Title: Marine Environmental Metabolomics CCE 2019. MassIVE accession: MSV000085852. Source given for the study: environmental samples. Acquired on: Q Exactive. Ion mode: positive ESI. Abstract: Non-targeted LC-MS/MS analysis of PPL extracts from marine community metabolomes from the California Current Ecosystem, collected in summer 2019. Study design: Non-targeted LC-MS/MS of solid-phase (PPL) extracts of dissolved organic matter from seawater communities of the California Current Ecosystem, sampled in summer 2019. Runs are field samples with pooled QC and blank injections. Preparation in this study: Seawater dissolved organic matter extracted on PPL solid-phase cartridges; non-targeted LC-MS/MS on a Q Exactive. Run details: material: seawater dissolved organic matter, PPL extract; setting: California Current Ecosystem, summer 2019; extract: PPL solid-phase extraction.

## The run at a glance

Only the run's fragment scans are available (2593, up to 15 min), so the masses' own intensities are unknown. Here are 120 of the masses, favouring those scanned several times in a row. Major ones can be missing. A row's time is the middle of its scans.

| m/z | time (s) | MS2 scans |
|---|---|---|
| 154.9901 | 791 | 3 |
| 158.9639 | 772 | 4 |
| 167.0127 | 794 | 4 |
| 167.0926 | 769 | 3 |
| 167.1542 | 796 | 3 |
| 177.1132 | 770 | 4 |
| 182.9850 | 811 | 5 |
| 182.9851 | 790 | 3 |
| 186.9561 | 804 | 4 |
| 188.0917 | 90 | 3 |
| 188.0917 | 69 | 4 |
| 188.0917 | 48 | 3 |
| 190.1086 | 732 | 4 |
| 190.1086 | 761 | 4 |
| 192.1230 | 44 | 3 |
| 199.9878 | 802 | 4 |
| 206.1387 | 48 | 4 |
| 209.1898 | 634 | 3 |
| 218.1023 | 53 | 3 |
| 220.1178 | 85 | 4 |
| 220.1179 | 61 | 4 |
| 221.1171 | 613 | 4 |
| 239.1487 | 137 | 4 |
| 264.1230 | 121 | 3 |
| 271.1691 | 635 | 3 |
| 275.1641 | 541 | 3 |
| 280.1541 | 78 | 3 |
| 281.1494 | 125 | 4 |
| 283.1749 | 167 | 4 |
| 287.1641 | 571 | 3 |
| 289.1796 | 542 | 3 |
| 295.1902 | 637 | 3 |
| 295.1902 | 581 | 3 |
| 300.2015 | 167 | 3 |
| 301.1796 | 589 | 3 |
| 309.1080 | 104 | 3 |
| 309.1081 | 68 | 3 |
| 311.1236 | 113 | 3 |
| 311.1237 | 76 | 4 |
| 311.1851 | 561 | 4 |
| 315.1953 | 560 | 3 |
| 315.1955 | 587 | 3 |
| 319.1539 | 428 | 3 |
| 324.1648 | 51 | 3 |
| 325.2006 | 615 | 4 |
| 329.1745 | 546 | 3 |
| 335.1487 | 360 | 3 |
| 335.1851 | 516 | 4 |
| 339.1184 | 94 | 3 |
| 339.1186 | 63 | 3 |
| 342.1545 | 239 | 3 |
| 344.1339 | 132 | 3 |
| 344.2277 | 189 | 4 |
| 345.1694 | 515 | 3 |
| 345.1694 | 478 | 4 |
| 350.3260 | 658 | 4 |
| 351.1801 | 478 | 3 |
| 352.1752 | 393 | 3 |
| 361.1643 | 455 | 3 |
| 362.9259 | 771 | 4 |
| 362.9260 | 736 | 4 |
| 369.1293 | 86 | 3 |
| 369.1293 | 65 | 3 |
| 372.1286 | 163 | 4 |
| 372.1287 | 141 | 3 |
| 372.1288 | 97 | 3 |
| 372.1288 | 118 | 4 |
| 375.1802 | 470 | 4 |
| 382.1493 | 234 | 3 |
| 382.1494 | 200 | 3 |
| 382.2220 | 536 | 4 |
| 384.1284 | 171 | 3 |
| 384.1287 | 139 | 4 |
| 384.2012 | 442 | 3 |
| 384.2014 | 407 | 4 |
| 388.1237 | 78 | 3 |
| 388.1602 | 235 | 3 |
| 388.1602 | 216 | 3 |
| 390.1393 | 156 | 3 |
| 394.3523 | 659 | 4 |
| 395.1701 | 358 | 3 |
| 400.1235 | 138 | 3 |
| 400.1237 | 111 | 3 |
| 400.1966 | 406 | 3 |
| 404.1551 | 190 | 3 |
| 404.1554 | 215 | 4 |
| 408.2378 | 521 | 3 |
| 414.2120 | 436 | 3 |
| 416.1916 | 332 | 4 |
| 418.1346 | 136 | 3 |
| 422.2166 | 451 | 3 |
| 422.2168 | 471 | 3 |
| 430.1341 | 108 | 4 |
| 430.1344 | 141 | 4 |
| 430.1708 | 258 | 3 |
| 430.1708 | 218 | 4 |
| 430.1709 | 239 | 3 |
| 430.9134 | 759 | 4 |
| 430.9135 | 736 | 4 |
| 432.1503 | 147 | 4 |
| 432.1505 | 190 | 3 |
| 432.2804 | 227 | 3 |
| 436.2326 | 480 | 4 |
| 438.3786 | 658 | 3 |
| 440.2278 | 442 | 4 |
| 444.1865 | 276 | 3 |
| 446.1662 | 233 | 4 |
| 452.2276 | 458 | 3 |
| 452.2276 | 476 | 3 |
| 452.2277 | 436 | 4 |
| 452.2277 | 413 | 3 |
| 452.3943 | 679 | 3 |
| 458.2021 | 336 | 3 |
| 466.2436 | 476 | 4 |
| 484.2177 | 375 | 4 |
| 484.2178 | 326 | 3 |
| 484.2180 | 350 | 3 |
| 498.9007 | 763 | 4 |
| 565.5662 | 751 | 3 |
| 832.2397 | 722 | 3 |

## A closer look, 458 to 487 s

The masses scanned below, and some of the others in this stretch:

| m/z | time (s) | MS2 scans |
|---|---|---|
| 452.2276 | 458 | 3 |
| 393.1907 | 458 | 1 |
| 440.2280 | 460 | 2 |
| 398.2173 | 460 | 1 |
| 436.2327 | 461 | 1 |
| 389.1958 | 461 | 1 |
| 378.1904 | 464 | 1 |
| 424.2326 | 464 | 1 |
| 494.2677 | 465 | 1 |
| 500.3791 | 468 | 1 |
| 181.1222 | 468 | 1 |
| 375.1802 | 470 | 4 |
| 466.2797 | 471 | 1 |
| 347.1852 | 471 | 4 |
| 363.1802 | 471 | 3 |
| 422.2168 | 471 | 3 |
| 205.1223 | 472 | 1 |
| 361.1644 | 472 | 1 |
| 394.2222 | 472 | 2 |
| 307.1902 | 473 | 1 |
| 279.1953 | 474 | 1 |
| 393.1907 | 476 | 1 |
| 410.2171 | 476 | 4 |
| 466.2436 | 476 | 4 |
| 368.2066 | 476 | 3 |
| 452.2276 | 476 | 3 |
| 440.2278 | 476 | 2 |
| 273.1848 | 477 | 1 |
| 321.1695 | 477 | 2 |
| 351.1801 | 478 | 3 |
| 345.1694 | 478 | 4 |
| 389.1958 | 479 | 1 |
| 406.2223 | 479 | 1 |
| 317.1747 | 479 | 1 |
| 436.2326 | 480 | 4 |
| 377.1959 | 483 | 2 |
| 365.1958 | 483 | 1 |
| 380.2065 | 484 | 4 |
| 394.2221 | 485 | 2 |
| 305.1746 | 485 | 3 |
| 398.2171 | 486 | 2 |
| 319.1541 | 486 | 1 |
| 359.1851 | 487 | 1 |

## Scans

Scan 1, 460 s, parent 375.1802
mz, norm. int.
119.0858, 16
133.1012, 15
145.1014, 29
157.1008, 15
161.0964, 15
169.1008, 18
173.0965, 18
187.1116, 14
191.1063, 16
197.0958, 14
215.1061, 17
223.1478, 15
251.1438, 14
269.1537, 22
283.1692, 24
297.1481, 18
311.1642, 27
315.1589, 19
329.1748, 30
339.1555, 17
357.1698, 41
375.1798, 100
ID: Composition C21H27O6+; not identified further. Estimated probability 1.00.
Peaks: 119.0858 = C9H11+; 133.1012 = C10H13+; 145.1014 = C11H13+; 157.1008 = C12H13+; 161.0964 = C11H13O+; 169.1008 = C13H13+; 173.0965 = C12H13O+; 187.1116 = C13H15O+; 191.1063 = C12H15O2+; 197.0958 = C14H13O+; 251.1438 = C18H19O+; 269.1537 = C18H21O2+; 283.1692 = C19H23O2+ loss of C2H4O4; 311.1642 = C20H23O3+ loss of CH2O2 + H2O; 329.1748 = C20H25O4+ loss of CH2O2; 357.1698 = C21H25O5+ loss of H2O; 375.1798 = C21H27O6+ precursor

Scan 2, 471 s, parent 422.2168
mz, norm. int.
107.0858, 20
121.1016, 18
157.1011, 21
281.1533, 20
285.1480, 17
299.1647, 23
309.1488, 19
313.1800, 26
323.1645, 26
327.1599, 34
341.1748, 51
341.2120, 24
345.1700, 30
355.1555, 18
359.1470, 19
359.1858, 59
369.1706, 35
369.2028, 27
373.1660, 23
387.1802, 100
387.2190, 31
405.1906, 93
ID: Likely formula C22H28O7 ([M+NH4]+, ion C22H32NO7+). Estimated probability 0.96.
Peaks: 107.0858 = C8H11+; 121.1016 = C9H13+; 157.1011 = C12H13+; 299.1647 = C19H23O3+; 309.1488 = C20H21O3+; 313.1800 = C20H25O3+; 323.1645 = C21H23O3+; 327.1599 = C20H23O4+; 341.1748 = C21H25O4+; 345.1700 = C20H25O5+ loss of C2H7NO2; 355.1555 = C21H23O5+; 359.1858 = C21H27O5+ loss of CH5NO2; 369.1706 = C22H25O5+ loss of 2 H2O + NH3; 373.1660 = C21H25O6+; 387.1802 = C22H27O6+ loss of H2O + NH3

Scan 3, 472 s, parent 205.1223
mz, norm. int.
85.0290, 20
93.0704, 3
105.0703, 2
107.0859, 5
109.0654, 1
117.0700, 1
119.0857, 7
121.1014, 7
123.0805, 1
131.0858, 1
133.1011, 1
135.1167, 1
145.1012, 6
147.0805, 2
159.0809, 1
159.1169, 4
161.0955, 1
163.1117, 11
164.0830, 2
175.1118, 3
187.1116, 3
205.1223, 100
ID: Composition C13H17O2+; not identified further. Estimated probability 1.00.
Peaks: 85.0290 = C4H5O2+; 93.0704 = C7H9+; 105.0703 = C8H9+; 107.0859 = C8H11+ loss of C5H6O2; 109.0654 = C7H9O+ loss of C6H8O; 117.0700 = C9H9+ loss of C4H8O2; 119.0857 = C9H11+ loss of C4H6O2; 121.1014 = C9H13+ loss of C4H4O2; 123.0805 = C8H11O+ loss of C5H6O; 131.0858 = C10H11+ loss of C3H6O2; 133.1011 = C10H13+ loss of C3H4O2; 135.1167 = C10H15+ loss of C3H2O2; 145.1012 = C11H13+ loss of C2H4O2; 147.0805 = C10H11O+ loss of C3H6O; 159.0809 = C11H11O+ loss of C2H6O; 159.1169 = C12H15+ loss of CH2O2; 163.1117 = C11H15O+ loss of C2H2O; 175.1118 = C12H15O+ loss of CH2O; 187.1116 = C13H15O+ loss of H2O; 205.1223 = C13H17O2+ precursor

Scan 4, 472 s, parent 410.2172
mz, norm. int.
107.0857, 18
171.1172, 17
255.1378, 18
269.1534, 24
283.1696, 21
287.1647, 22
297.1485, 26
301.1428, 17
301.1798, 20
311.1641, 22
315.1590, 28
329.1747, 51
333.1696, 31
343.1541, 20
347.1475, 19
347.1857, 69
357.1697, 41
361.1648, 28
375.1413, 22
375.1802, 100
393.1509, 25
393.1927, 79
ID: Likely formula C21H28O7 ([M+NH4]+, ion C21H32NO7+). Estimated probability 0.97.
Peaks: 107.0857 = C8H11+; 171.1172 = C13H15+; 269.1534 = C18H21O2+; 283.1696 = C19H23O2+; 287.1647 = C18H23O3+; 297.1485 = C19H21O3+; 301.1798 = C19H25O3+; 329.1747 = C20H25O4+; 343.1541 = C20H23O5+; 347.1857 = C20H27O5+ loss of CH5NO2; 357.1697 = C21H25O5+ loss of 2 H2O + NH3; 361.1648 = C20H25O6+; 375.1802 = C21H27O6+ loss of H2O + NH3; 393.1927 = C21H29O7+ loss of NH3

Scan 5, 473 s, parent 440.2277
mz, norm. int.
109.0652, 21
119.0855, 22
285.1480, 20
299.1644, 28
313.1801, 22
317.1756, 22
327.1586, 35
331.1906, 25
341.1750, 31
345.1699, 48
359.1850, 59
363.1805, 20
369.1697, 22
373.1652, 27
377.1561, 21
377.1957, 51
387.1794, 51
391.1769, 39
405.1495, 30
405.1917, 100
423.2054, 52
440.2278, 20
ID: Likely formula C22H30O8 ([M+NH4]+, ion C22H34NO8+). Estimated probability 0.95.
Peaks: 109.0652 = C7H9O+; 119.0855 = C9H11+; 299.1644 = C19H23O3+; 313.1801 = C20H25O3+; 317.1756 = C19H25O4+; 331.1906 = C20H27O4+; 341.1750 = C21H25O4+; 345.1699 = C20H25O5+; 363.1805 = C20H27O6+ loss of C2H7NO2; 369.1697 = C22H25O5+; 373.1652 = C21H25O6+; 391.1769 = C21H27O7+; 405.1917 = C22H29O7+ loss of H2O + NH3; 440.2278 = C22H34NO8+ precursor

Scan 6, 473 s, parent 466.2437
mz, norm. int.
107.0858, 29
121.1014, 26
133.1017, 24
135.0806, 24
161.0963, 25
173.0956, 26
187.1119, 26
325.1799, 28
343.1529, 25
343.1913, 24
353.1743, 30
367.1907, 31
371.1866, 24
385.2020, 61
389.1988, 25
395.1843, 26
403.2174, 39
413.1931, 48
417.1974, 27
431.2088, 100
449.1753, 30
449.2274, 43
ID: Likely formula C24H32O8 ([M+NH4]+, ion C24H36NO8+). Estimated probability 0.94.
Peaks: 107.0858 = C8H11+; 121.1014 = C9H13+; 133.1017 = C10H13+; 135.0806 = C9H11O+; 161.0963 = C11H13O+; 173.0956 = C12H13O+; 187.1119 = C13H15O+; 325.1799 = C21H25O3+; 343.1913 = C21H27O4+; 367.1907 = C23H27O4+; 371.1866 = C22H27O5+; 385.2020 = C23H29O5+; 431.2088 = C24H31O7+ loss of H2O + NH3

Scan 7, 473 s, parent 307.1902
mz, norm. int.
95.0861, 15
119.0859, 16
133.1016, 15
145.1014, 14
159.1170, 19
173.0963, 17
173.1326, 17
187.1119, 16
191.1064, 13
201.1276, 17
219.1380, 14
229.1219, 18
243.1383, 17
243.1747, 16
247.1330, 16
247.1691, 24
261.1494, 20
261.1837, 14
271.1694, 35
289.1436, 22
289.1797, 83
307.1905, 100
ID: Composition C18H27O4+; not identified further. Estimated probability 1.00.
Peaks: 95.0861 = C7H11+; 119.0859 = C9H11+; 133.1016 = C10H13+; 145.1014 = C11H13+; 159.1170 = C12H15+; 173.0963 = C12H13O+; 173.1326 = C13H17+; 187.1119 = C13H15O+; 191.1064 = C12H15O2+; 201.1276 = C14H17O+; 219.1380 = C14H19O2+ loss of C4H8O2; 243.1383 = C16H19O2+; 243.1747 = C17H23O+ loss of CH2O2 + H2O; 247.1330 = C15H19O3+ loss of C3H8O; 247.1691 = C16H23O2+ loss of C2H4O2; 261.1494 = C16H21O3+ loss of C2H6O; 271.1694 = C18H23O2+ loss of 2 H2O; 289.1797 = C18H25O3+ loss of H2O; 307.1905 = C18H27O4+ precursor

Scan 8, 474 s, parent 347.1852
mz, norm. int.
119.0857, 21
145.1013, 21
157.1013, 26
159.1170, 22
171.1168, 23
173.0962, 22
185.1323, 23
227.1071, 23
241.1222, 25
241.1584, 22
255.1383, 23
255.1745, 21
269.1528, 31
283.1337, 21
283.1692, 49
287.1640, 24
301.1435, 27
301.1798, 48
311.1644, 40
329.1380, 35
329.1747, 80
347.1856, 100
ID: Composition C20H27O5+; not identified further. Estimated probability 1.00.
Peaks: 119.0857 = C9H11+; 145.1013 = C11H13+; 157.1013 = C12H13+; 159.1170 = C12H15+; 171.1168 = C13H15+; 173.0962 = C12H13O+; 185.1323 = C14H17+; 227.1071 = C15H15O2+; 241.1222 = C16H17O2+; 241.1584 = C17H21O+; 255.1383 = C17H19O2+ loss of C3H8O3; 255.1745 = C18H23O+ loss of C2H4O4; 283.1337 = C18H19O3+; 283.1692 = C19H23O2+ loss of CH2O2 + H2O; 287.1640 = C18H23O3+ loss of C2H4O2; 301.1435 = C18H21O4+ loss of C2H6O; 301.1798 = C19H25O3+ loss of CH2O2; 311.1644 = C20H23O3+ loss of 2 H2O; 329.1747 = C20H25O4+ loss of H2O; 347.1856 = C20H27O5+ precursor

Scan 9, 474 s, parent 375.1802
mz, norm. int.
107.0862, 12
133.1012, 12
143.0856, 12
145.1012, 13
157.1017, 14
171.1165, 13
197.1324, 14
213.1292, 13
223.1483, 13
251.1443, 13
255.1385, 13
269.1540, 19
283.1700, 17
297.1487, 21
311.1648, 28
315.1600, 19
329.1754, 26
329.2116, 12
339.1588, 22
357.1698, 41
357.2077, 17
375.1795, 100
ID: Composition C21H27O6+; not identified further. Estimated probability 1.00.
Peaks: 107.0862 = C8H11+; 133.1012 = C10H13+; 143.0856 = C11H11+; 145.1012 = C11H13+; 157.1017 = C12H13+; 171.1165 = C13H15+; 197.1324 = C15H17+; 223.1483 = C17H19+; 251.1443 = C18H19O+; 255.1385 = C17H19O2+; 269.1540 = C18H21O2+; 283.1700 = C19H23O2+ loss of C2H4O4; 297.1487 = C19H21O3+ loss of C2H6O3; 311.1648 = C20H23O3+ loss of CH2O2 + H2O; 315.1600 = C19H23O4+ loss of C2H4O2; 329.1754 = C20H25O4+ loss of CH2O2; 357.1698 = C21H25O5+ loss of H2O; 375.1795 = C21H27O6+ precursor

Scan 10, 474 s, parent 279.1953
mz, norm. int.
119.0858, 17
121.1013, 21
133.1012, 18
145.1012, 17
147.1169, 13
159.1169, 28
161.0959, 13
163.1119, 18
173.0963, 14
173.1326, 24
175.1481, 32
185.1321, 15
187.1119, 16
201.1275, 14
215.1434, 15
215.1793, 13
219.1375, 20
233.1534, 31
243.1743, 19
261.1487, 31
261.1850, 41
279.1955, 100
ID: Composition C17H27O3+; not identified further. Estimated probability 1.00.
Peaks: 119.0858 = C9H11+; 121.1013 = C9H13+; 133.1012 = C10H13+; 145.1012 = C11H13+; 147.1169 = C11H15+; 159.1169 = C12H15+; 161.0959 = C11H13O+; 163.1119 = C11H15O+; 173.1326 = C13H17+; 175.1481 = C13H19+; 185.1321 = C14H17+; 201.1275 = C14H17O+; 215.1434 = C15H19O+; 215.1793 = C16H23+ loss of CH2O2 + H2O; 233.1534 = C15H21O2+ loss of C2H6O; 243.1743 = C17H23O+ loss of 2 H2O; 261.1850 = C17H25O2+ loss of H2O; 279.1955 = C17H27O3+ precursor

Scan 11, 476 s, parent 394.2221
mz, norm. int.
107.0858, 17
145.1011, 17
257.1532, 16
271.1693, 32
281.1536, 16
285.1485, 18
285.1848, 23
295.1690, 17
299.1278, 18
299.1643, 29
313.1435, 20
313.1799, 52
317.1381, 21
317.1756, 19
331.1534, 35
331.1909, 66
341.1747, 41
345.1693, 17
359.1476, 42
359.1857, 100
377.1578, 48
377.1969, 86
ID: Likely formula C21H28O6 ([M+NH4]+, ion C21H32NO6+). Estimated probability 0.99.
Peaks: 107.0858 = C8H11+; 145.1011 = C11H13+; 271.1693 = C18H23O2+; 281.1536 = C19H21O2+; 285.1485 = C18H21O3+; 285.1848 = C19H25O2+; 299.1278 = C18H19O4+; 299.1643 = C19H23O3+; 313.1435 = C19H21O4+; 313.1799 = C20H25O3+; 317.1756 = C19H25O4+ loss of C2H7NO2; 331.1909 = C20H27O4+ loss of CH5NO2; 341.1747 = C21H25O4+ loss of 2 H2O + NH3; 359.1857 = C21H27O5+ loss of H2O + NH3; 377.1969 = C21H29O6+ loss of NH3

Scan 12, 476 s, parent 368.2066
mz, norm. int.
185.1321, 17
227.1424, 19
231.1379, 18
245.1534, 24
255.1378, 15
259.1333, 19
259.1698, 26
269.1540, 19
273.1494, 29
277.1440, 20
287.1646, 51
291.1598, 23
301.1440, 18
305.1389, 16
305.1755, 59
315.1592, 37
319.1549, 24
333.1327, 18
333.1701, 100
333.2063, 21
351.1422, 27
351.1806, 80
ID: Likely formula C19H26O6 ([M+NH4]+, ion C19H30NO6+). Estimated probability 0.97.
Peaks: 185.1321 = C14H17+; 231.1379 = C15H19O2+; 245.1534 = C16H21O2+; 255.1378 = C17H19O2+; 259.1333 = C16H19O3+; 259.1698 = C17H23O2+; 269.1540 = C18H21O2+; 273.1494 = C17H21O3+; 277.1440 = C16H21O4+ loss of C3H9NO2; 287.1646 = C18H23O3+; 291.1598 = C17H23O4+ loss of C2H7NO2; 301.1440 = C18H21O4+; 305.1389 = C17H21O5+; 305.1755 = C18H25O4+ loss of CH5NO2; 315.1592 = C19H23O4+ loss of 2 H2O + NH3; 319.1549 = C18H23O5+; 333.1701 = C19H25O5+ loss of H2O + NH3; 351.1806 = C19H27O6+ loss of NH3

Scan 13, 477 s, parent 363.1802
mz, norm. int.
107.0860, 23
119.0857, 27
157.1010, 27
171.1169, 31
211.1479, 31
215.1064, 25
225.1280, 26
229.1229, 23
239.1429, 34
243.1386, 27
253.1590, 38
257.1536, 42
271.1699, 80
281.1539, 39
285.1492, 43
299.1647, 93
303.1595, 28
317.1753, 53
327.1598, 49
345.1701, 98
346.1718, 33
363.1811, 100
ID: Composition C20H27O6+; not identified further. Estimated probability 1.00.
Peaks: 107.0860 = C8H11+; 119.0857 = C9H11+; 157.1010 = C12H13+; 171.1169 = C13H15+; 211.1479 = C16H19+; 215.1064 = C14H15O2+; 225.1280 = C16H17O+; 229.1229 = C15H17O2+; 239.1429 = C17H19O+; 243.1386 = C16H19O2+; 253.1590 = C18H21O+; 257.1536 = C17H21O2+; 271.1699 = C18H23O2+ loss of C2H4O4; 281.1539 = C19H21O2+; 285.1492 = C18H21O3+ loss of C2H6O3; 299.1647 = C19H23O3+ loss of CH2O2 + H2O; 303.1595 = C18H23O4+ loss of C2H4O2; 317.1753 = C19H25O4+ loss of CH2O2; 327.1598 = C20H23O4+ loss of 2 H2O; 345.1701 = C20H25O5+ loss of H2O; 363.1811 = C20H27O6+ precursor

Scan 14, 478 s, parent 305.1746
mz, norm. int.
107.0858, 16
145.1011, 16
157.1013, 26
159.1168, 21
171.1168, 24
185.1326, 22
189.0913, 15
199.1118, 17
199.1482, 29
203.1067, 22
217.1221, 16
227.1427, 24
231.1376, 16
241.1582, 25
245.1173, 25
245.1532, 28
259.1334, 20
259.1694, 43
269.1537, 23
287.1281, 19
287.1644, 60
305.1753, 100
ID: Composition C18H25O4+; not identified further. Estimated probability 1.00.
Peaks: 107.0858 = C8H11+; 145.1011 = C11H13+; 157.1013 = C12H13+; 159.1168 = C12H15+; 171.1168 = C13H15+; 185.1326 = C14H17+; 189.0913 = C12H13O2+; 199.1118 = C14H15O+; 199.1482 = C15H19+; 203.1067 = C13H15O2+; 217.1221 = C14H17O2+ loss of C4H8O2; 227.1427 = C16H19O+ loss of C2H6O3; 245.1173 = C15H17O3+ loss of C3H8O; 259.1334 = C16H19O3+ loss of C2H6O; 259.1694 = C17H23O2+ loss of CH2O2; 269.1537 = C18H21O2+ loss of 2 H2O; 287.1644 = C18H23O3+ loss of H2O; 305.1753 = C18H25O4+ precursor

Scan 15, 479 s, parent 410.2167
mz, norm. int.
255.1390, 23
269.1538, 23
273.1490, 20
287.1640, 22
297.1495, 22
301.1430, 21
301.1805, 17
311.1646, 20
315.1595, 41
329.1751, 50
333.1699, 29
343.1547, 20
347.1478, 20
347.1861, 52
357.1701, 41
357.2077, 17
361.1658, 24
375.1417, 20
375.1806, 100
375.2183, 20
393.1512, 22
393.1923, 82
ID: Likely formula C21H28O7 ([M+NH4]+, ion C21H32NO7+). Estimated probability 0.95.
Peaks: 269.1538 = C18H21O2+; 273.1490 = C17H21O3+; 287.1640 = C18H23O3+; 297.1495 = C19H21O3+; 301.1805 = C19H25O3+; 311.1646 = C20H23O3+; 315.1595 = C19H23O4+; 329.1751 = C20H25O4+; 333.1699 = C19H25O5+ loss of C2H7NO2; 343.1547 = C20H23O5+; 347.1861 = C20H27O5+ loss of CH5NO2; 357.1701 = C21H25O5+ loss of 2 H2O + NH3; 361.1658 = C20H25O6+; 375.1806 = C21H27O6+ loss of H2O + NH3; 393.1923 = C21H29O7+ loss of NH3

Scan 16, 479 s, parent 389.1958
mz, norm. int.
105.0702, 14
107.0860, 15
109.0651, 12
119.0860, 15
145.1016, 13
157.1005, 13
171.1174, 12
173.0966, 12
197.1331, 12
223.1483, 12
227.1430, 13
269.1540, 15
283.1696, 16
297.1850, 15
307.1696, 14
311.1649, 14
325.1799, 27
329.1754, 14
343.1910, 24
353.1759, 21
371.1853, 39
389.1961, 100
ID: Composition C22H29O6+; not identified further. Estimated probability 1.00.
Peaks: 105.0702 = C8H9+; 107.0860 = C8H11+; 109.0651 = C7H9O+; 119.0860 = C9H11+; 145.1016 = C11H13+; 171.1174 = C13H15+; 173.0966 = C12H13O+; 197.1331 = C15H17+; 223.1483 = C17H19+; 227.1430 = C16H19O+; 269.1540 = C18H21O2+; 283.1696 = C19H23O2+; 297.1850 = C20H25O2+ loss of C2H4O4; 307.1696 = C21H23O2+; 311.1649 = C20H23O3+ loss of C2H6O3; 325.1799 = C21H25O3+ loss of CH2O2 + H2O; 329.1754 = C20H25O4+ loss of C2H4O2; 343.1910 = C21H27O4+ loss of CH2O2; 353.1759 = C22H25O4+ loss of 2 H2O; 371.1853 = C22H27O5+ loss of H2O; 389.1961 = C22H29O6+ precursor

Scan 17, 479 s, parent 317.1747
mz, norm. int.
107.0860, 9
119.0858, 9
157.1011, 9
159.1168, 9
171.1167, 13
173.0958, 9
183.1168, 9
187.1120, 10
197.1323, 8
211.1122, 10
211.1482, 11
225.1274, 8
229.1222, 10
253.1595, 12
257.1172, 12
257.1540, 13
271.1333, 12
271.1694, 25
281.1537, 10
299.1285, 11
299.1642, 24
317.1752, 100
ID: Composition C19H25O4+; not identified further. Estimated probability 1.00.
Peaks: 107.0860 = C8H11+; 119.0858 = C9H11+; 157.1011 = C12H13+; 159.1168 = C12H15+; 171.1167 = C13H15+; 173.0958 = C12H13O+; 183.1168 = C14H15+; 187.1120 = C13H15O+; 197.1323 = C15H17+; 211.1122 = C15H15O+; 211.1482 = C16H19+; 225.1274 = C16H17O+ loss of C3H8O3; 229.1222 = C15H17O2+ loss of C4H8O2; 253.1595 = C18H21O+ loss of CH2O2 + H2O; 257.1172 = C16H17O3+ loss of C3H8O; 257.1540 = C17H21O2+ loss of C2H4O2; 271.1333 = C17H19O3+ loss of C2H6O; 271.1694 = C18H23O2+ loss of CH2O2; 281.1537 = C19H21O2+ loss of 2 H2O; 299.1642 = C19H23O3+ loss of H2O; 317.1752 = C19H25O4+ precursor

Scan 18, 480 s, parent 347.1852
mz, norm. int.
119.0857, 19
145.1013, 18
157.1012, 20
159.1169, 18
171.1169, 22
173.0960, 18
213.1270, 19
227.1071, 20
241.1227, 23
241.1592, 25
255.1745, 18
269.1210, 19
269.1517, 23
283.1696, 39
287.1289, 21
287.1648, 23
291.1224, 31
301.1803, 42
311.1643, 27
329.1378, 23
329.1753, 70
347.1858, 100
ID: Composition C20H27O5+; not identified further. Estimated probability 1.00.
Peaks: 119.0857 = C9H11+; 145.1013 = C11H13+; 157.1012 = C12H13+; 159.1169 = C12H15+; 171.1169 = C13H15+; 173.0960 = C12H13O+; 213.1270 = C15H17O+; 227.1071 = C15H15O2+; 241.1227 = C16H17O2+; 241.1592 = C17H21O+; 255.1745 = C18H23O+ loss of C2H4O4; 283.1696 = C19H23O2+ loss of CH2O2 + H2O; 287.1289 = C17H19O4+ loss of C3H8O; 287.1648 = C18H23O3+ loss of C2H4O2; 301.1803 = C19H25O3+ loss of CH2O2; 311.1643 = C20H23O3+ loss of 2 H2O; 329.1753 = C20H25O4+ loss of H2O; 347.1858 = C20H27O5+ precursor

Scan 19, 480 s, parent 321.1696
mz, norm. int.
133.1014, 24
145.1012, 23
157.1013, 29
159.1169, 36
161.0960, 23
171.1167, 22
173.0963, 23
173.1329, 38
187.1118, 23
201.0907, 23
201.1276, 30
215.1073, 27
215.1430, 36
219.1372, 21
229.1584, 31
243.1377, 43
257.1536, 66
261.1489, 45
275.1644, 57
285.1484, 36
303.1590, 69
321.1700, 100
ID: Likely formula C18H24O5 ([M+H]+, ion C18H25O5+). Estimated probability 0.90.
Peaks: 133.1014 = C10H13+; 145.1012 = C11H13+; 157.1013 = C12H13+; 159.1169 = C12H15+; 161.0960 = C11H13O+; 171.1167 = C13H15+; 173.0963 = C12H13O+; 173.1329 = C13H17+; 187.1118 = C13H15O+; 201.0907 = C13H13O2+; 201.1276 = C14H17O+; 215.1073 = C14H15O2+; 215.1430 = C15H19O+; 229.1584 = C16H21O+ loss of C2H4O4; 243.1377 = C16H19O2+ loss of C2H6O3; 257.1536 = C17H21O2+ loss of CH2O2 + H2O; 261.1489 = C16H21O3+ loss of C2H4O2; 275.1644 = C17H23O3+ loss of CH2O2; 285.1484 = C18H21O3+ loss of 2 H2O; 303.1590 = C18H23O4+ loss of H2O; 321.1700 = C18H25O5+ precursor

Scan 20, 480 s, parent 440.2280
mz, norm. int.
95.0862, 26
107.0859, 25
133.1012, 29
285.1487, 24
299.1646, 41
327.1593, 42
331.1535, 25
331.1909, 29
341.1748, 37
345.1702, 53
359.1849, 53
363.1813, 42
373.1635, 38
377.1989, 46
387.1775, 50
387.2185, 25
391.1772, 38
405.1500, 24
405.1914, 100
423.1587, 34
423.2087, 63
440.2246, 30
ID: Likely formula C22H30O8 ([M+NH4]+, ion C22H34NO8+). Estimated probability 0.95.
Peaks: 95.0862 = C7H11+; 107.0859 = C8H11+; 133.1012 = C10H13+; 299.1646 = C19H23O3+; 327.1593 = C20H23O4+; 331.1909 = C20H27O4+; 341.1748 = C21H25O4+; 345.1702 = C20H25O5+; 363.1813 = C20H27O6+ loss of C2H7NO2; 391.1772 = C21H27O7+; 405.1914 = C22H29O7+ loss of H2O + NH3; 440.2246 = C22H34NO8+ precursor

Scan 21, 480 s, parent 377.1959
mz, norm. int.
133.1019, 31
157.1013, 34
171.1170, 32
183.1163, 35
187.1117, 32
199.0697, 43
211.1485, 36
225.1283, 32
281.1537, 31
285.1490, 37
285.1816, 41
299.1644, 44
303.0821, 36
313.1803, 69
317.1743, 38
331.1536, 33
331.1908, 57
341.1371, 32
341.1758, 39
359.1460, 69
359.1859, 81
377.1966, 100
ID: Likely formula C21H28O6 ([M+H]+, ion C21H29O6+). Estimated probability 0.93.
Peaks: 133.1019 = C10H13+; 157.1013 = C12H13+; 171.1170 = C13H15+; 187.1117 = C13H15O+; 211.1485 = C16H19+; 225.1283 = C16H17O+; 281.1537 = C19H21O2+; 285.1490 = C18H21O3+ loss of C3H8O3; 299.1644 = C19H23O3+ loss of C2H6O3; 313.1803 = C20H25O3+ loss of CH2O2 + H2O; 331.1908 = C20H27O4+ loss of CH2O2; 341.1758 = C21H25O4+ loss of 2 H2O; 359.1859 = C21H27O5+ loss of H2O; 377.1966 = C21H29O6+ precursor

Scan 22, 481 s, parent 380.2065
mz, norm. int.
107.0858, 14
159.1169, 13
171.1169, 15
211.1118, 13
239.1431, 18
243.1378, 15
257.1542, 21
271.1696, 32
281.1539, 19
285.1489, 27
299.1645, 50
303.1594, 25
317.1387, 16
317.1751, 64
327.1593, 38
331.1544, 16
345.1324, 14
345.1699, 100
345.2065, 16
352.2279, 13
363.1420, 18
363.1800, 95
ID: Likely formula C20H26O6 ([M+NH4]+, ion C20H30NO6+). Estimated probability 0.98.
Peaks: 107.0858 = C8H11+; 159.1169 = C12H15+; 171.1169 = C13H15+; 239.1431 = C17H19O+; 243.1378 = C16H19O2+; 257.1542 = C17H21O2+; 271.1696 = C18H23O2+; 281.1539 = C19H21O2+; 285.1489 = C18H21O3+; 299.1645 = C19H23O3+; 303.1594 = C18H23O4+ loss of C2H7NO2; 317.1387 = C18H21O5+; 317.1751 = C19H25O4+ loss of CH5NO2; 327.1593 = C20H23O4+ loss of 2 H2O + NH3; 331.1544 = C19H23O5+; 345.1699 = C20H25O5+ loss of H2O + NH3

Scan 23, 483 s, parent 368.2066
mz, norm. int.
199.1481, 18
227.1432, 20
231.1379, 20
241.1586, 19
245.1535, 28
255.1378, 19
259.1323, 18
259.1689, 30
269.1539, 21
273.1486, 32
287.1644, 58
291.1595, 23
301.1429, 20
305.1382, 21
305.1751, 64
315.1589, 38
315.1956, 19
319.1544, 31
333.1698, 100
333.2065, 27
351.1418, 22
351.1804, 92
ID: Likely formula C19H26O6 ([M+NH4]+, ion C19H30NO6+). Estimated probability 0.96.
Peaks: 199.1481 = C15H19+; 227.1432 = C16H19O+; 231.1379 = C15H19O2+; 241.1586 = C17H21O+; 245.1535 = C16H21O2+; 255.1378 = C17H19O2+; 269.1539 = C18H21O2+; 273.1486 = C17H21O3+; 287.1644 = C18H23O3+; 291.1595 = C17H23O4+ loss of C2H7NO2; 305.1751 = C18H25O4+ loss of CH5NO2; 319.1544 = C18H23O5+; 333.1698 = C19H25O5+ loss of H2O + NH3; 351.1804 = C19H27O6+ loss of NH3

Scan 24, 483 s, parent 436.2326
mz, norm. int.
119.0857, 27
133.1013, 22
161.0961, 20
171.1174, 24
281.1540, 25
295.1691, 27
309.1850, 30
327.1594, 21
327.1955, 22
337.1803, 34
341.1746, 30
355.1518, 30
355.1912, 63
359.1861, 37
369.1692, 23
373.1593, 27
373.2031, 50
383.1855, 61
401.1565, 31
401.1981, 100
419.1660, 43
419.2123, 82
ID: Likely formula C23H30O7 ([M+NH4]+, ion C23H34NO7+). Estimated probability 0.94.
Peaks: 119.0857 = C9H11+; 133.1013 = C10H13+; 161.0961 = C11H13O+; 171.1174 = C13H15+; 309.1850 = C21H25O2+; 327.1594 = C20H23O4+; 327.1955 = C21H27O3+; 337.1803 = C22H25O3+; 355.1912 = C22H27O4+; 359.1861 = C21H27O5+ loss of C2H7NO2; 373.2031 = C22H29O5+ loss of CH5NO2; 383.1855 = C23H27O5+ loss of 2 H2O + NH3; 401.1981 = C23H29O6+ loss of H2O + NH3

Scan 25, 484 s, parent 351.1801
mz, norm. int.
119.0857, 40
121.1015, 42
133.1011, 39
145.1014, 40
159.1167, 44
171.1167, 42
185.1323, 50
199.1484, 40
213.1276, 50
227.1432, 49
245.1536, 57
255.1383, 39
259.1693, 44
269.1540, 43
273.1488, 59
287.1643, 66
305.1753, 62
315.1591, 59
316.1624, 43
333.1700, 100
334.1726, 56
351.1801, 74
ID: Composition C19H27O6+; not identified further. Estimated probability 1.00.
Peaks: 119.0857 = C9H11+; 121.1015 = C9H13+; 133.1011 = C10H13+; 145.1014 = C11H13+; 159.1167 = C12H15+; 171.1167 = C13H15+; 185.1323 = C14H17+; 199.1484 = C15H19+; 213.1276 = C15H17O+; 227.1432 = C16H19O+; 245.1536 = C16H21O2+; 255.1383 = C17H19O2+; 259.1693 = C17H23O2+ loss of C2H4O4; 269.1540 = C18H21O2+; 273.1488 = C17H21O3+ loss of C2H6O3; 287.1643 = C18H23O3+ loss of CH2O2 + H2O; 305.1753 = C18H25O4+ loss of CH2O2; 315.1591 = C19H23O4+ loss of 2 H2O; 333.1700 = C19H25O5+ loss of H2O; 351.1801 = C19H27O6+ precursor

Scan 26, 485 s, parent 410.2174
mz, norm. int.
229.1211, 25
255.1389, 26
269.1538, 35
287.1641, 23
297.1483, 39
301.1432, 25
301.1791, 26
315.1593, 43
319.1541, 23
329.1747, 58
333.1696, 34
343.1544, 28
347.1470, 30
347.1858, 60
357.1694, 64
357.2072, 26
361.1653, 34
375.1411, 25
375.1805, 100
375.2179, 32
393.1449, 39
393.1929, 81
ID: Likely formula C21H28O7 ([M+NH4]+, ion C21H32NO7+). Estimated probability 0.97.
Peaks: 269.1538 = C18H21O2+; 287.1641 = C18H23O3+; 315.1593 = C19H23O4+; 319.1541 = C18H23O5+ loss of C3H9NO2; 329.1747 = C20H25O4+; 343.1544 = C20H23O5+; 347.1858 = C20H27O5+ loss of CH5NO2; 361.1653 = C20H25O6+; 375.1805 = C21H27O6+ loss of H2O + NH3; 393.1929 = C21H29O7+ loss of NH3

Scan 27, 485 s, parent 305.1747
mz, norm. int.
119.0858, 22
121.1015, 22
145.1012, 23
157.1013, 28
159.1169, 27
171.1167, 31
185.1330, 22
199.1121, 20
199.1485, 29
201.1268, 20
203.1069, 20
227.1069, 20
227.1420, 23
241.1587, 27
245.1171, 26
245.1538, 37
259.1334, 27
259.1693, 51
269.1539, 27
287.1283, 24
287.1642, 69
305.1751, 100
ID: Composition C18H25O4+; not identified further. Estimated probability 1.00.
Peaks: 119.0858 = C9H11+; 121.1015 = C9H13+; 145.1012 = C11H13+; 157.1013 = C12H13+; 159.1169 = C12H15+; 171.1167 = C13H15+; 185.1330 = C14H17+; 199.1121 = C14H15O+; 199.1485 = C15H19+; 203.1069 = C13H15O2+; 227.1069 = C15H15O2+; 241.1587 = C17H21O+ loss of CH2O2 + H2O; 245.1171 = C15H17O3+ loss of C3H8O; 245.1538 = C16H21O2+ loss of C2H4O2; 259.1334 = C16H19O3+ loss of C2H6O; 259.1693 = C17H23O2+ loss of CH2O2; 269.1539 = C18H21O2+ loss of 2 H2O; 287.1642 = C18H23O3+ loss of H2O; 305.1751 = C18H25O4+ precursor

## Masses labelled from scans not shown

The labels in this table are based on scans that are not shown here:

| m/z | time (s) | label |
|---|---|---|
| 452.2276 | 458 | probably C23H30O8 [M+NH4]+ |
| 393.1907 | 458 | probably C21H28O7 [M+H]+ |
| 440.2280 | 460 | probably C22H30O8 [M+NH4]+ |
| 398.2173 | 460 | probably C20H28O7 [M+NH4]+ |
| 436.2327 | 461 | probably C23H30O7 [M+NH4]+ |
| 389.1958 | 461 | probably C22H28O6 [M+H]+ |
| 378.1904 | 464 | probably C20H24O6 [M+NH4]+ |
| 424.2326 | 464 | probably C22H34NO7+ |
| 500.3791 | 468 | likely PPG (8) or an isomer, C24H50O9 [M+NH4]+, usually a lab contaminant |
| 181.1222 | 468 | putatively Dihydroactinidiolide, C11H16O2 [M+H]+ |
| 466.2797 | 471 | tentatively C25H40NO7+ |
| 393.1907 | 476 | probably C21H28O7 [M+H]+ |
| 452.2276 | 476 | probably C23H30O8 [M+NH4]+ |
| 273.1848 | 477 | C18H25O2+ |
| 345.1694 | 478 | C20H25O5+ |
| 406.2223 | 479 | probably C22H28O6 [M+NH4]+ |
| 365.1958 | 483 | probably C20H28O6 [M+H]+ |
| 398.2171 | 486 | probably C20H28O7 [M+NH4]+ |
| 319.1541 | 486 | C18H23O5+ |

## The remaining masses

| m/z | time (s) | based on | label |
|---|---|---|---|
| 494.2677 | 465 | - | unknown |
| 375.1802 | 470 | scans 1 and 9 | C21H27O6+ |
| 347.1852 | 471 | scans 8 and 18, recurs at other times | C20H27O5+ (perhaps background, or a peak's tail) |
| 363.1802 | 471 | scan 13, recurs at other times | C20H27O6+ (perhaps background, or a peak's tail) |
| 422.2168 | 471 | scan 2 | probably C22H28O7 [M+NH4]+ |
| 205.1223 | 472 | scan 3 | C13H17O2+ |
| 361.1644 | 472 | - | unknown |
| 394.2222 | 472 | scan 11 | probably C21H28O6 [M+NH4]+ |
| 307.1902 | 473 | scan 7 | C18H27O4+ |
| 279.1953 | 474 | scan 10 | C17H27O3+ |
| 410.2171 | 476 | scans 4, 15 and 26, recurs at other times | probably C21H28O7 [M+NH4]+ (perhaps background, or a peak's tail) |
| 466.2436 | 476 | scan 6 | probably C24H32O8 [M+NH4]+ |
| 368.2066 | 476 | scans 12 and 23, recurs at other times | probably C19H26O6 [M+NH4]+ (perhaps background, or a peak's tail) |
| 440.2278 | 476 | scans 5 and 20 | probably C22H30O8 [M+NH4]+ |
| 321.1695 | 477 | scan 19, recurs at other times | probably C18H24O5 [M+H]+ (perhaps background, or a peak's tail) |
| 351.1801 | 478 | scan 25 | C19H27O6+ |
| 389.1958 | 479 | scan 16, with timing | probably [M+H]+ of the molecule that gives 406.2223 (C22H28O6) |
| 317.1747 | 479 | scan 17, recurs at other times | C19H25O4+ (perhaps background, or a peak's tail) |
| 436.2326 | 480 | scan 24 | probably C23H30O7 [M+NH4]+ |
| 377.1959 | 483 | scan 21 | probably C21H28O6 [M+H]+ |
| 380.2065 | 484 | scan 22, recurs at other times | probably C20H26O6 [M+NH4]+ (perhaps background, or a peak's tail) |
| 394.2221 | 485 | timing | probably [M+NH4]+ of the molecule that gives 377.1959 (C21H28O6) |
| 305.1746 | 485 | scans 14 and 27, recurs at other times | C18H25O4+ (perhaps background, or a peak's tail) |
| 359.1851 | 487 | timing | probably [M+H-H2O]+ of the molecule that gives 377.1959 (C21H28O6) |

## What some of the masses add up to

- At 479 s, 2 masses probably come from one molecule, C22H28O6: 406.2223 [M+NH4]+ and 389.1958 [M+H]+.
- At 483 s, 3 masses probably come from one molecule, C21H28O6: 377.1959 [M+H]+, 394.2221 [M+NH4]+ and 359.1851 [M+H-H2O]+.